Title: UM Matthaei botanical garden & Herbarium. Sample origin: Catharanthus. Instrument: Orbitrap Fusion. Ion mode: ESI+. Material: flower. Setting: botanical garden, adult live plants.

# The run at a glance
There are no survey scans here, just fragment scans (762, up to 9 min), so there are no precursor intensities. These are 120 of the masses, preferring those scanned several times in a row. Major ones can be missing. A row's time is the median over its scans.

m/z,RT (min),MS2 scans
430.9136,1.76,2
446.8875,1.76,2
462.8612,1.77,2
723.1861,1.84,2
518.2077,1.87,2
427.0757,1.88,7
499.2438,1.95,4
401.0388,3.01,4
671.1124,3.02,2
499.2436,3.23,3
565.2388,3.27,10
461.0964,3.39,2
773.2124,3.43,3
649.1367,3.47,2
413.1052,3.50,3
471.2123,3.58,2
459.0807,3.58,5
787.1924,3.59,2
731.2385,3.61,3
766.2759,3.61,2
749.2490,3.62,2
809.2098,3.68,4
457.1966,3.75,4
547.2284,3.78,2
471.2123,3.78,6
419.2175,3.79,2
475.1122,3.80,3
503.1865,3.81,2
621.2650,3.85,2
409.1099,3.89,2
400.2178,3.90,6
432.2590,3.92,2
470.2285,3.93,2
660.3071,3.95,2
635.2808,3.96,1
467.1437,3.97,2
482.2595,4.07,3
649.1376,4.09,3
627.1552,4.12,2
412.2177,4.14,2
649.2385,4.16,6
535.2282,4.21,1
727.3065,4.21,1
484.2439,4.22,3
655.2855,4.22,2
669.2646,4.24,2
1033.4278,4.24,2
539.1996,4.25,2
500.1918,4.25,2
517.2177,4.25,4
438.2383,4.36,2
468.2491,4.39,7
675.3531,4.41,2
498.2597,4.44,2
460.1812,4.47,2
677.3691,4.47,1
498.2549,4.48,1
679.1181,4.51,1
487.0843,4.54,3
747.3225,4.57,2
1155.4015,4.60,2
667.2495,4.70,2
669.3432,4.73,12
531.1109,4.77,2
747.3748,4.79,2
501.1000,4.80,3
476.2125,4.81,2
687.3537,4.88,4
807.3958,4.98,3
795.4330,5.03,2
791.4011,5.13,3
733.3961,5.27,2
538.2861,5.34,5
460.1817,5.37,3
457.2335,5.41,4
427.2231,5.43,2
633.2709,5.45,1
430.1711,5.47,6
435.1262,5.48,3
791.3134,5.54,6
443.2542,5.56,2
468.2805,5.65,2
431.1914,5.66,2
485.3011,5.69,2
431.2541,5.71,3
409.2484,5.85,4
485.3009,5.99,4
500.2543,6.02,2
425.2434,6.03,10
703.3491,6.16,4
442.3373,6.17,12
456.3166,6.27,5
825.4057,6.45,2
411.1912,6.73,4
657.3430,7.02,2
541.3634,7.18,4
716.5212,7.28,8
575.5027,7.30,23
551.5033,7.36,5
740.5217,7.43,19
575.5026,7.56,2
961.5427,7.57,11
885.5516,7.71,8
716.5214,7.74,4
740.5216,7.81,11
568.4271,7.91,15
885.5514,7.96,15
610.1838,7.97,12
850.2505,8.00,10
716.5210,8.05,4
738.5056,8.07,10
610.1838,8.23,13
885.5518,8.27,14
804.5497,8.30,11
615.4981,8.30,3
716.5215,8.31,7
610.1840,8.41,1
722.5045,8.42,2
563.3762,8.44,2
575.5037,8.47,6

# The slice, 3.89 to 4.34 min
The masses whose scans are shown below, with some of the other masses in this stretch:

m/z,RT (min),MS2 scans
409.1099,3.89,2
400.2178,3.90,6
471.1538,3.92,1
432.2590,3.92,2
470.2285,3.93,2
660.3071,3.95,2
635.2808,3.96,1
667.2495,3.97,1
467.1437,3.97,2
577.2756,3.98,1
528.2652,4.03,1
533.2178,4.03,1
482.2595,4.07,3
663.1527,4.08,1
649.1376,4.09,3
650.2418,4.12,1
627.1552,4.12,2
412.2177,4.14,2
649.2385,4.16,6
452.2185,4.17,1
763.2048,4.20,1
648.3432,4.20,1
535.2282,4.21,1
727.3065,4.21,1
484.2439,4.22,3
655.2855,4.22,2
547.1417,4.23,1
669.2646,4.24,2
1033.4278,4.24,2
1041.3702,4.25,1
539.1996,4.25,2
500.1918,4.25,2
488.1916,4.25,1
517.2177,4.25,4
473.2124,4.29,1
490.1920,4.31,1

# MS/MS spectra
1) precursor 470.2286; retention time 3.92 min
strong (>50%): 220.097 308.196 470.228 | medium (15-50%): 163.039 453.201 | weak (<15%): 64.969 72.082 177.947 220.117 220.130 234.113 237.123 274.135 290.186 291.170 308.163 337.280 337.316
Tentatively NCCCN(CCCCNC(=O)C=Cc1ccc(O)c(O)c1)C(=O)C=Cc1ccc(O)c(O)c1 or a related isomer (C25H31N3O6, [M+H]+).
Assigned peaks: m/z 470.228 precursor | m/z 453.201 C25H29N2O6+ (loss of NH3) | m/z 308.196 C16H26N3O3+ | m/z 291.170 C16H23N2O3+ | m/z 290.186 C16H24N3O2+ | m/z 234.113 C13H16NO3+ | m/z 220.097 C12H14NO3+ | m/z 163.039 C9H7O3+ | m/z 72.082 C4H10N+

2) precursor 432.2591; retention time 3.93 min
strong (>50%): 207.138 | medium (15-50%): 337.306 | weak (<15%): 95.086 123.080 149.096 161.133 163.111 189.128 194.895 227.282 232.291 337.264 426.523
C21H38NO8+; most likely C21H34O8 as [M+NH4]+. No structure assigned. This scan alone may not settle the call.
Assigned peaks: m/z 207.138 C13H19O2+ | m/z 189.128 C13H17O+ | m/z 163.111 C11H15O+ | m/z 161.133 C12H17+ | m/z 149.096 C10H13O+ | m/z 123.080 C8H11O+ | m/z 95.086 C7H11+

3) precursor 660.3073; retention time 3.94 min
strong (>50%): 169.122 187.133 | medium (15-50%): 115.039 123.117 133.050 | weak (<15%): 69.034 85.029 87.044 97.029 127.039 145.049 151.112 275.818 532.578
C27H50NO17+; most likely C27H46O17 as [M+NH4]+. No structure assigned.
Assigned peaks: m/z 187.133 C10H19O3+ | m/z 169.122 C10H17O2+ | m/z 151.112 C10H15O+ | m/z 145.049 C6H9O4+ | m/z 133.050 C5H9O4+ | m/z 123.117 C9H15+ | m/z 115.039 C5H7O3+ | m/z 97.029 C5H5O2+ | m/z 85.029 C4H5O2+ | m/z 69.034 C4H5O+

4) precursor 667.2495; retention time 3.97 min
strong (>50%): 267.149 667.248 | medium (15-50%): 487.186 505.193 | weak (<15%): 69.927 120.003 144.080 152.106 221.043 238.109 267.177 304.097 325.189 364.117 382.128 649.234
Ion formula probably C32H41O15+. What was isolated is the M+2 isotope of that ion.

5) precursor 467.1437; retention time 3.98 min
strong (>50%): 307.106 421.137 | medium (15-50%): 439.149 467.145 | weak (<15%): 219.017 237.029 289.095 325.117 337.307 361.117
Likely metal adduct ion.

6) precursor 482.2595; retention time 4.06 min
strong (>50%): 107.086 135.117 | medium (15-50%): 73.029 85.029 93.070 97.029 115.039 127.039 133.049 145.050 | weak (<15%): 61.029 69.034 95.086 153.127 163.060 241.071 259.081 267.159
C21H40NO11+; most likely C21H36O11 as [M+NH4]+. No structure assigned.
Assigned peaks: m/z 259.081 C11H15O7+ | m/z 241.071 C11H13O6+ | m/z 163.060 C6H11O5+ | m/z 153.127 C10H17O+ | m/z 145.050 C6H9O4+ | m/z 135.117 C10H15+ | m/z 133.049 C5H9O4+ | m/z 127.039 C6H7O3+ | m/z 115.039 C5H7O3+ | m/z 107.086 C8H11+ | m/z 97.029 C5H5O2+ | m/z 95.086 C7H11+ | m/z 93.070 C7H9+ | m/z 85.029 C4H5O2+ | m/z 73.029 C3H5O2+ | m/z 69.034 C4H5O+ | m/z 61.029 C2H5O2+

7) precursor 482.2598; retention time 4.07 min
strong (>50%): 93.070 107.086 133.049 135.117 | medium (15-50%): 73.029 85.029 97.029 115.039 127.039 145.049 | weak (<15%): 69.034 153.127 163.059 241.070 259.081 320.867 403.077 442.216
C21H40NO11+; most likely C21H36O11 as [M+NH4]+. No structure assigned.
Assigned peaks: m/z 259.081 C11H15O7+ | m/z 241.070 C11H13O6+ | m/z 153.127 C10H17O+ | m/z 145.049 C6H9O4+ | m/z 135.117 C10H15+ | m/z 133.049 C5H9O4+ | m/z 127.039 C6H7O3+ | m/z 115.039 C5H7O3+ | m/z 107.086 C8H11+ | m/z 97.029 C5H5O2+ | m/z 93.070 C7H9+ | m/z 85.029 C4H5O2+ | m/z 73.029 C3H5O2+ | m/z 69.034 C4H5O+

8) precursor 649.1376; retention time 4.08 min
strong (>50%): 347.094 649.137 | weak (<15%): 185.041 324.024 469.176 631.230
[M+Na]+ of C27H30O17; probably Quercetin 3-O-sophoroside, O=c1c(OC2OC(CO)C(O)C(O)C2OC2OC(CO)C(O)C(O)C2O)c(-c2ccc(O)c(O)c2)oc2cc(O)cc(O)c12 or a near isomer.
Ranked candidates for C27H30O17 [M+Na]+: Quercetin 3-O-sophoroside, O=c1c(OC2OC(CO)C(O)C(O)C2OC2OC(CO)C(O)C(O)C2O)c(-c2ccc(O)c(O)c2)oc2cc(O)cc(O)c12 0.21 | O=c1c(OC2OC(CO)C(O)C(O)C2(O)C2OC(CO)C(O)C(O)C2O)c(-c2ccc(O)c(O)c2)oc2cc(O)cc(O)c12 0.03 | none of these 0.76
Assigned peaks: m/z 649.137 precursor | m/z 347.094 C12H20NaO10+

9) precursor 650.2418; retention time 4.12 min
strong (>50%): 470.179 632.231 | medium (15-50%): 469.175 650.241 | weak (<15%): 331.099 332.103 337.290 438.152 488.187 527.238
Ion formula probably C29H41NNaO14+. Another ion of the same compound would help confirm this.
Assigned peaks: m/z 650.241 precursor | m/z 632.231 C29H39NNaO13+ (loss of H2O) | m/z 470.179 C23H29NNaO8+ | m/z 438.152 C22H25NNaO7+

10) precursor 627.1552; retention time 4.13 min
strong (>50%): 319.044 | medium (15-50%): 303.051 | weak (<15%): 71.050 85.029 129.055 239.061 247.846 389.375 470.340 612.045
Appears at about the same time as scan 8, and together they fit one molecule, C27H30O17, as [M+Na]+ there and [M+H]+ here. That would make the ion C27H31O17+.
Assigned peaks: m/z 319.044 C15H11O8+ | m/z 303.051 C15H11O7+ | m/z 85.029 C4H5O2+ | m/z 71.050 C4H7O+

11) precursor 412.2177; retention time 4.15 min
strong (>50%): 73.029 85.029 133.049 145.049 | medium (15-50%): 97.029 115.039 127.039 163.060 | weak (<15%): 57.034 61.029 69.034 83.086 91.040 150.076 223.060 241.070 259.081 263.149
Neutral formula C17H30O10 ([M+NH4]+); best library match 3-Hexenylvicianoside, SMILES C1(COC2OCC(O)C(O)C2O)OC(OCCC=CCC)C(O)C(O)C1O. Regioisomers cannot be ruled out by MS2.
Assigned peaks: m/z 263.149 C12H23O6+ | m/z 223.060 C11H11O5+ | m/z 163.060 C6H11O5+ | m/z 150.076 C5H12NO4+ | m/z 145.049 C6H9O4+ | m/z 133.049 C5H9O4+ | m/z 127.039 C6H7O3+ | m/z 115.039 C5H7O3+ | m/z 97.029 C5H5O2+ | m/z 91.040 C3H7O3+ | m/z 85.029 C4H5O2+ | m/z 83.086 C6H11+ | m/z 73.029 C3H5O2+ | m/z 69.034 C4H5O+ | m/z 61.029 C2H5O2+ | m/z 57.034 C3H5O+

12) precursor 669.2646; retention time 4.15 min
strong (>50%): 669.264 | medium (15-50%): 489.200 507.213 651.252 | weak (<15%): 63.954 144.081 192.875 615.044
Formula C32H39F3N2O10 ([M+H]+), rings plus double bonds: 13. No structure assigned.
Assigned peaks: m/z 669.264 precursor | m/z 651.252 C32H38F3N2O9+ (loss of H2O) | m/z 489.200 C26H28F3N2O4+ | m/z 144.081 C10H10N+

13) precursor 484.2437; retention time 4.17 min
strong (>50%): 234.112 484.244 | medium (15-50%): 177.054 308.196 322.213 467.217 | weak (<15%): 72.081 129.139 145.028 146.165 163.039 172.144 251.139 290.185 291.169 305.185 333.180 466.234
Composition C26H34N3O6+; not identified further.
Assigned peaks: m/z 484.244 precursor | m/z 467.217 C26H31N2O6+ (loss of NH3) | m/z 322.213 C17H28N3O3+ | m/z 308.196 C16H26N3O3+ | m/z 305.185 C17H25N2O3+ | m/z 251.139 C13H19N2O3+ | m/z 234.112 C13H16NO3+ | m/z 177.054 C10H9O3+ | m/z 163.039 C9H7O3+

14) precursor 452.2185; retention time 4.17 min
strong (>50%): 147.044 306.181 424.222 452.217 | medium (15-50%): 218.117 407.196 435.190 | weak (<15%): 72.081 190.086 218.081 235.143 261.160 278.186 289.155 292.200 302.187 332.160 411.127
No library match. Ranked ion formulas (unconfirmed): C25H30N3O5+ 0.41. Small ions: 72.081 C4H10N+.

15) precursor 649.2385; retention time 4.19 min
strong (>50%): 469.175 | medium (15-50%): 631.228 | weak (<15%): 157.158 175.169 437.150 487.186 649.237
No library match. Ranked ion formulas (unconfirmed): C34H37N2O11+ 0.67. Top candidate: [M+H]+ of C34H36N2O11. If C34H37N2O11+: fragments: 631.228 C34H35N2O10+, 487.186 C28H27N2O6+, 469.175 C28H25N2O5+, 437.150 C27H21N2O4+. Neutral losses: H2O to 631.228, C6H12O6 to 469.175.

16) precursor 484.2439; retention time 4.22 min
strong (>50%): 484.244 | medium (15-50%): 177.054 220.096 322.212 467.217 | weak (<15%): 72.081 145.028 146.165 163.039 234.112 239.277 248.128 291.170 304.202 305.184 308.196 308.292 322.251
Composition C26H34N3O6+; not identified further.
Assigned peaks: m/z 484.244 precursor | m/z 467.217 C26H31N2O6+ (loss of NH3) | m/z 322.212 C17H28N3O3+ | m/z 308.196 C16H26N3O3+ | m/z 304.202 C17H26N3O2+ | m/z 291.170 C16H23N2O3+ | m/z 248.128 C14H18NO3+ | m/z 234.112 C13H16NO3+ | m/z 220.096 C12H14NO3+ | m/z 177.054 C10H9O3+ | m/z 163.039 C9H7O3+ | m/z 145.028 C9H5O2+ | m/z 72.081 C4H10N+

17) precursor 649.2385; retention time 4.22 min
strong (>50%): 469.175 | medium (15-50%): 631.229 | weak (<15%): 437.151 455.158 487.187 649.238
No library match. Ranked ion formulas (unconfirmed): C32H39F2N2O8S+ 0.57; C34H37N2O11+ 0.43. Top candidate: [M+H]+ of C32H38F2N2O8S. Neutral losses: H2O to 631.229, C6H12O6 to 469.175.

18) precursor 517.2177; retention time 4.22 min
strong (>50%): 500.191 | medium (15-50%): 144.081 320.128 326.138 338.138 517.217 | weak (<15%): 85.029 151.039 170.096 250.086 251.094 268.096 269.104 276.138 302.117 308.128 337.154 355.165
Composition C26H33N2O9+; not identified further.
Assigned peaks: m/z 517.217 precursor | m/z 500.191 C26H30NO9+ (loss of NH3) | m/z 355.165 C20H23N2O4+ | m/z 338.138 C20H20NO4+ | m/z 337.154 C20H21N2O3+ | m/z 326.138 C19H20NO4+ | m/z 320.128 C20H18NO3+ | m/z 308.128 C19H18NO3+ | m/z 268.096 C16H14NO3+ | m/z 170.096 C12H12N+ | m/z 151.039 C8H7O3+ | m/z 144.081 C10H10N+ | m/z 85.029 C4H5O2+

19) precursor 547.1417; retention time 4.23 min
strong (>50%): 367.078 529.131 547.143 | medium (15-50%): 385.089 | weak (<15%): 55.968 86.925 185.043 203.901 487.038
C24H28NaO13+; most likely C24H28O13 as [M+Na]+. No structure assigned.
Assigned peaks: m/z 547.143 precursor | m/z 529.131 C24H26NaO12+ (loss of H2O) | m/z 385.089 C18H18NaO8+ | m/z 185.043 C6H10NaO5+

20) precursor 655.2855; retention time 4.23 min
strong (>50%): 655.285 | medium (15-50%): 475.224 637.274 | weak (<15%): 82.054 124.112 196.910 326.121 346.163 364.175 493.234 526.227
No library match. Ranked ion formulas (unconfirmed): C34H43N2O11+ 0.70. Top candidate: [M+H]+ of C34H42N2O11. If C34H43N2O11+: fragment formulas: 637.274 C34H41N2O10+, 493.234 C28H33N2O6+, 475.224 C28H31N2O5+, 364.175 C19H26NO6+, 124.112 C8H14N+. Neutral losses: H2O to 637.274, C6H10O5 to 493.234.

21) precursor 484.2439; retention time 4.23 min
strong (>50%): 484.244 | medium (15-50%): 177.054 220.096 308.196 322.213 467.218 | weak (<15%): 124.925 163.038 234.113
C26H34N3O6+; most likely C26H33N3O6 as [M+H]+. No structure assigned.
Ranked candidates for C26H33N3O6 [M+H]+: Caffeoyl,feruloyl-spermidine, COc1cc(C=CC(=O)NCCCCNCCCNC(=O)C=Cc2ccc(O)c(O)c2)ccc1O 0.06 | COc1cc(C=CC(=O)NCCCN(CCCCN)C(=O)C=Cc2ccc(O)c(O)c2)ccc1O (in silico) 0.05 | COc1cc(C=CC(=O)NCCCNCCCCNC(=O)C=Cc2ccc(O)c(O)c2)ccc1O (in silico) 0.04 | none of these 0.85
Assigned peaks: m/z 484.244 precursor | m/z 467.218 C26H31N2O6+ (loss of NH3) | m/z 322.213 C17H28N3O3+ | m/z 308.196 C16H26N3O3+ | m/z 234.113 C13H16NO3+ | m/z 220.096 C12H14NO3+ | m/z 177.054 C10H9O3+ | m/z 163.038 C9H7O3+

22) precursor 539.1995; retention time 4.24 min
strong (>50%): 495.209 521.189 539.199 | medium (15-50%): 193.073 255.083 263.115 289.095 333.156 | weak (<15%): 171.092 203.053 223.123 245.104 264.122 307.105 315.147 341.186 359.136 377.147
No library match. Ranked ion formulas (unconfirmed): C26H32N2NaO9+ 0.79; C24H27N8O7+ 0.20. Top candidate: [M+Na]+ of C26H32N2O9. If C26H32N2NaO9+: fragments: 521.189 C26H30N2NaO8+, 495.209 C25H32N2NaO7+, 377.147 C20H22N2NaO4+, 359.136 C20H20N2NaO3+, 341.186 C20H25N2O3+, 315.147 C19H20N2NaO+, 307.105 C16H16N2NaO3+, 289.095 C16H14N2NaO2+, 263.115 C15H16N2NaO+, 223.123 C15H15N2+, 203.053 C6H12NaO6+, 193.073 C11H10N2Na+, 171.092 C11H11N2+. Neutral losses: H2O to 521.189, CO2 to 495.209, C6H12O6 to 359.136.

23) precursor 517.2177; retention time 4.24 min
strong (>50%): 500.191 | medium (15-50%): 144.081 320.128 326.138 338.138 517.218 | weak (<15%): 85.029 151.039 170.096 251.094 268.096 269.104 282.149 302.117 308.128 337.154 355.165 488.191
Composition C26H33N2O9+; not identified further.
Assigned peaks: m/z 517.218 precursor | m/z 500.191 C26H30NO9+ (loss of NH3) | m/z 355.165 C20H23N2O4+ | m/z 338.138 C20H20NO4+ | m/z 337.154 C20H21N2O3+ | m/z 326.138 C19H20NO4+ | m/z 320.128 C20H18NO3+ | m/z 308.128 C19H18NO3+ | m/z 268.096 C16H14NO3+ | m/z 170.096 C12H12N+ | m/z 151.039 C8H7O3+ | m/z 144.081 C10H10N+

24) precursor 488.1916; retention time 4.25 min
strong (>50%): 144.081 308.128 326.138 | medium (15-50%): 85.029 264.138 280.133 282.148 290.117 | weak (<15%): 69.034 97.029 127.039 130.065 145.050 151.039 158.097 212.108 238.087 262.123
C25H30NO9+; most likely C25H29NO9 as [M+H]+. No structure assigned.
Assigned peaks: m/z 326.138 C19H20NO4+ | m/z 308.128 C19H18NO3+ | m/z 282.148 C18H20NO2+ | m/z 280.133 C18H18NO2+ | m/z 264.138 C18H18NO+ | m/z 262.123 C18H16NO+ | m/z 238.087 C15H12NO2+ | m/z 212.108 C14H14NO+ | m/z 158.097 C11H12N+ | m/z 151.039 C8H7O3+ | m/z 145.050 C6H9O4+ | m/z 144.081 C10H10N+ | m/z 130.065 C9H8N+ | m/z 127.039 C6H7O3+ | m/z 97.029 C5H5O2+ | m/z 85.029 C4H5O2+ | m/z 69.034 C4H5O+

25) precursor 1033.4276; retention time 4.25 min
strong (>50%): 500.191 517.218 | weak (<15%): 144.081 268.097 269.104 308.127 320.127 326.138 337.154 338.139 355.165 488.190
[2M+H]+ of C26H32N2O9; probably Strictosidinic acid, C=CC1C(OC2OC(CO)C(O)C(O)C2O)OC=C(C(=O)O)C1CC1NCCc2c1[nH]c1ccccc21 or a near isomer. Another ion of the same compound would help confirm this.
Assigned peaks: m/z 500.191 C26H30NO9+ | m/z 355.165 C20H23N2O4+ | m/z 338.139 C20H20NO4+ | m/z 337.154 C20H21N2O3+ | m/z 326.138 C19H20NO4+ | m/z 144.081 C10H10N+

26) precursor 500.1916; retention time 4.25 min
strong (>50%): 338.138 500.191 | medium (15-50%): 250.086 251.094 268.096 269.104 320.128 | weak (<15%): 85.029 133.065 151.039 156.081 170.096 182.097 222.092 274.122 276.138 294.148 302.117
Appears at about the same time as scan 25, and the two masses fit one molecule, C26H32N2O9, as [2M+H]+ there and [M+H-NH3]+ here. So this ion is probably C26H30NO9+.
Assigned peaks: m/z 500.191 precursor | m/z 338.138 C20H20NO4+ | m/z 320.128 C20H18NO3+ | m/z 302.117 C20H16NO2+ | m/z 276.138 C19H18NO+ | m/z 274.122 C19H16NO+ | m/z 269.104 C16H15NO3+• | m/z 268.096 C16H14NO3+ | m/z 251.094 C16H13NO2+• | m/z 250.086 C16H12NO2+ | m/z 222.092 C15H12NO+ | m/z 182.097 C13H12N+ | m/z 170.096 C12H12N+ | m/z 156.081 C11H10N+ | m/z 151.039 C8H7O3+ | m/z 133.065 C9H9O+ | m/z 85.029 C4H5O2+

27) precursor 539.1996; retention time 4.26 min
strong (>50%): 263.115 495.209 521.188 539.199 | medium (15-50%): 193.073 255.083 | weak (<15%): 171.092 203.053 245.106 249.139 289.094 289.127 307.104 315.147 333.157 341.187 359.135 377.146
Comes out with scan 25, and the two masses fit one molecule, C26H32N2O9, as [2M+H]+ there and [M+Na]+ here. That would make the ion C26H32N2NaO9+.
Assigned peaks: m/z 539.199 precursor | m/z 495.209 C25H32N2NaO7+ (loss of CO2) | m/z 359.135 C16H23O9+ | m/z 341.187 C20H25N2O3+ | m/z 333.157 C19H22N2NaO2+ | m/z 315.147 C19H20N2NaO+ | m/z 289.127 C11H22NaO7+ | m/z 289.094 C16H14N2NaO2+ | m/z 263.115 C15H16N2NaO+ | m/z 249.139 C17H17N2+ | m/z 245.106 C15H14N2Na+ | m/z 203.053 C6H12NaO6+ | m/z 193.073 C11H10N2Na+ | m/z 171.092 C11H11N2+

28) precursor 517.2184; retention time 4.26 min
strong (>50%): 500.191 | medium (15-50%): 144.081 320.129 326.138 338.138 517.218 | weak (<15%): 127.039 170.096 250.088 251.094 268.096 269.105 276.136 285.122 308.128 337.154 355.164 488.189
Elutes with scan 25, and together they fit one molecule, C26H32N2O9, as [2M+H]+ there and [M+H]+ here. [M+H]+ of C26H32N2O9; probably Strictosidinic acid, C=CC1C(OC2OC(CO)C(O)C(O)C2O)OC=C(C(=O)O)C1CC1NCCc2c1[nH]c1ccccc21 or a near isomer.
Assigned peaks: m/z 517.218 precursor | m/z 500.191 C26H30NO9+ (loss of NH3) | m/z 355.164 C17H25NO7+• | m/z 338.138 C20H20NO4+ | m/z 337.154 C20H21N2O3+ | m/z 326.138 C19H20NO4+ | m/z 320.129 C20H18NO3+ | m/z 308.128 C19H18NO3+ | m/z 268.096 C16H14NO3+ | m/z 170.096 C12H12N+ | m/z 144.081 C10H10N+

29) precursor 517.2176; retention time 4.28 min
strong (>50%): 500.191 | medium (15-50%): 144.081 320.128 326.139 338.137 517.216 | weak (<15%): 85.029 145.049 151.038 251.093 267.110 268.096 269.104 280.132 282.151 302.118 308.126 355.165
Comes out with scan 25, and the two masses fit one molecule, C26H32N2O9, as [2M+H]+ there and [M+H]+ here. [M+H]+ of C26H32N2O9; probably Strictosidinic acid, C=CC1C(OC2OC(CO)C(O)C(O)C2O)OC=C(C(=O)O)C1CC1NCCc2c1[nH]c1ccccc21 or a near isomer.
Assigned peaks: m/z 517.216 precursor | m/z 500.191 C26H30NO9+ (loss of NH3) | m/z 355.165 C20H23N2O4+ | m/z 326.139 C19H20NO4+ | m/z 320.128 C20H18NO3+ | m/z 308.126 C16H20O6+• | m/z 268.096 C16H14NO3+ | m/z 151.038 C8H7O3+ | m/z 144.081 C10H10N+ | m/z 85.029 C4H5O2+

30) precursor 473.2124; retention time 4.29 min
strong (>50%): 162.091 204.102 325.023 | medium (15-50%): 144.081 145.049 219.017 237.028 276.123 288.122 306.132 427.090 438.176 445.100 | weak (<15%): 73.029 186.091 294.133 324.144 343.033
C21H33N2O10+; most likely C21H29NO10 as [M+NH4]+. No structure assigned. This scan alone may not settle the call.
Assigned peaks: m/z 438.176 C21H28NO9+ (loss of H2O + NH3) | m/z 324.144 C16H22NO6+ | m/z 276.123 C15H18NO4+ | m/z 237.028 C10H7NO6+• | m/z 204.102 C12H14NO2+ | m/z 186.091 C12H12NO+ | m/z 162.091 C10H12NO+ | m/z 145.049 C6H9O4+ | m/z 144.081 C10H10N+ | m/z 73.029 C3H5O2+

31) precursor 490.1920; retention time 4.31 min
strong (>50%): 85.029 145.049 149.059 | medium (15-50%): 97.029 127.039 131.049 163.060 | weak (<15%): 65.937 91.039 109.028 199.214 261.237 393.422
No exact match. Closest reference: Glucopyranoside, 2-hydroxy-4-(2-propen-1-yl)phenyl 6-O-beta-D-glucopyranosyl-, CC=Cc1ccc(OC2OC(COC3OC(CO)C(O)C(O)C3O)C(O)C(O)C2O)c(O)c1 ([M+NH4]+ 492.2076), shifted by -2.0157 (-H2). 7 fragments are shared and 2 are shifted. So [M+NH4]+ of C21H28O12. The link is tentative.
Assigned peaks: m/z 163.060 C6H11O5+ | m/z 149.059 C9H9O2+ | m/z 145.049 C6H9O4+ | m/z 131.049 C9H7O+ | m/z 127.039 C6H7O3+ | m/z 109.028 C6H5O2+ | m/z 97.029 C5H5O2+ | m/z 91.039 C3H7O3+ | m/z 85.029 C4H5O2+

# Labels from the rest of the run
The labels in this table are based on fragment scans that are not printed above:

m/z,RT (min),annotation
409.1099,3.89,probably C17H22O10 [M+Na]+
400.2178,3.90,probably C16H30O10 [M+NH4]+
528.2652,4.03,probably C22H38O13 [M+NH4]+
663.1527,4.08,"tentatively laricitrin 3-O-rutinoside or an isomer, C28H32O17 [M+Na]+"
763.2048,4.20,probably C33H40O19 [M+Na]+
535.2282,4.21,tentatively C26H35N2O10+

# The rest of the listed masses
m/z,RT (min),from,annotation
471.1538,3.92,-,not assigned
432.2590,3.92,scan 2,probably C21H34O8 [M+NH4]+
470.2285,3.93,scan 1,"tentatively NCCCN(CCCCNC(=O)C=Cc1ccc(O)c(O)c1)C(=O)C=Cc1ccc(O)c(O)c1 or an isomer, C25H31N3O6 [M+H]+"
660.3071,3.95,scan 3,probably C27H46O17 [M+NH4]+
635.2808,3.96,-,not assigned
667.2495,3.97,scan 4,perhaps an isotope peak of C32H41O15+
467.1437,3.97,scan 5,probably a metal adduct ion
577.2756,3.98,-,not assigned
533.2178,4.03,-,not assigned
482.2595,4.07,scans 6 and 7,probably C21H36O11 [M+NH4]+
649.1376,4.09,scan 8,"likely Quercetin 3-O-sophoroside or an isomer, C27H30O17 [M+Na]+"
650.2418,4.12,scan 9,tentatively C29H41NNaO14+
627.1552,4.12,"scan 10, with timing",probably [M+H]+ of the molecule that gives 649.1376 (likely Quercetin 3-O-sophoroside or an isomer)
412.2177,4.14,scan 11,"putatively 3-Hexenylvicianoside or an isomer, C17H30O10 [M+NH4]+"
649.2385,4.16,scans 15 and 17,not assigned
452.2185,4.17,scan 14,not assigned
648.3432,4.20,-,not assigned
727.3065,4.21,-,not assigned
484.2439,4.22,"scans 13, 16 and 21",probably C26H33N3O6 [M+H]+
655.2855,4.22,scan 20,not assigned
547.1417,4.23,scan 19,probably C24H28O13 [M+Na]+
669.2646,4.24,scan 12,probably C32H39F3N2O10 [M+H]+
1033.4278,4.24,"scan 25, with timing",probably [2M+H]+ of the molecule that gives 517.2177 (likely Strictosidinic acid or an isomer)
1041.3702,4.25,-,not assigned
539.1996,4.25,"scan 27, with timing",probably [M+Na]+ of the molecule that gives 517.2177 (likely Strictosidinic acid or an isomer)
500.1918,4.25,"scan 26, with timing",probably [M+H-NH3]+ of the molecule that gives 517.2177 (likely Strictosidinic acid or an isomer)
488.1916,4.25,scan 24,probably C25H29NO9 [M+H]+
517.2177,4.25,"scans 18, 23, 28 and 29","likely Strictosidinic acid or an isomer, C26H32N2O9 [M+H]+"
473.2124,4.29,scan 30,probably C21H29NO10 [M+NH4]+
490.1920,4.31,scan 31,probably C21H28O12 [M+NH4]+

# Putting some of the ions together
- At 4.09 min, 2 masses probably come from one molecule, likely Quercetin 3-O-sophoroside or an isomer (C27H30O17): 649.1376 [M+Na]+ and 627.1552 [M+H]+.
- At 4.25 min, 4 masses probably come from one molecule, likely Strictosidinic acid or an isomer (C26H32N2O9): 517.2177 [M+H]+, 539.1996 [M+Na]+, 1033.4278 [2M+H]+ and 500.1918 [M+H-NH3]+.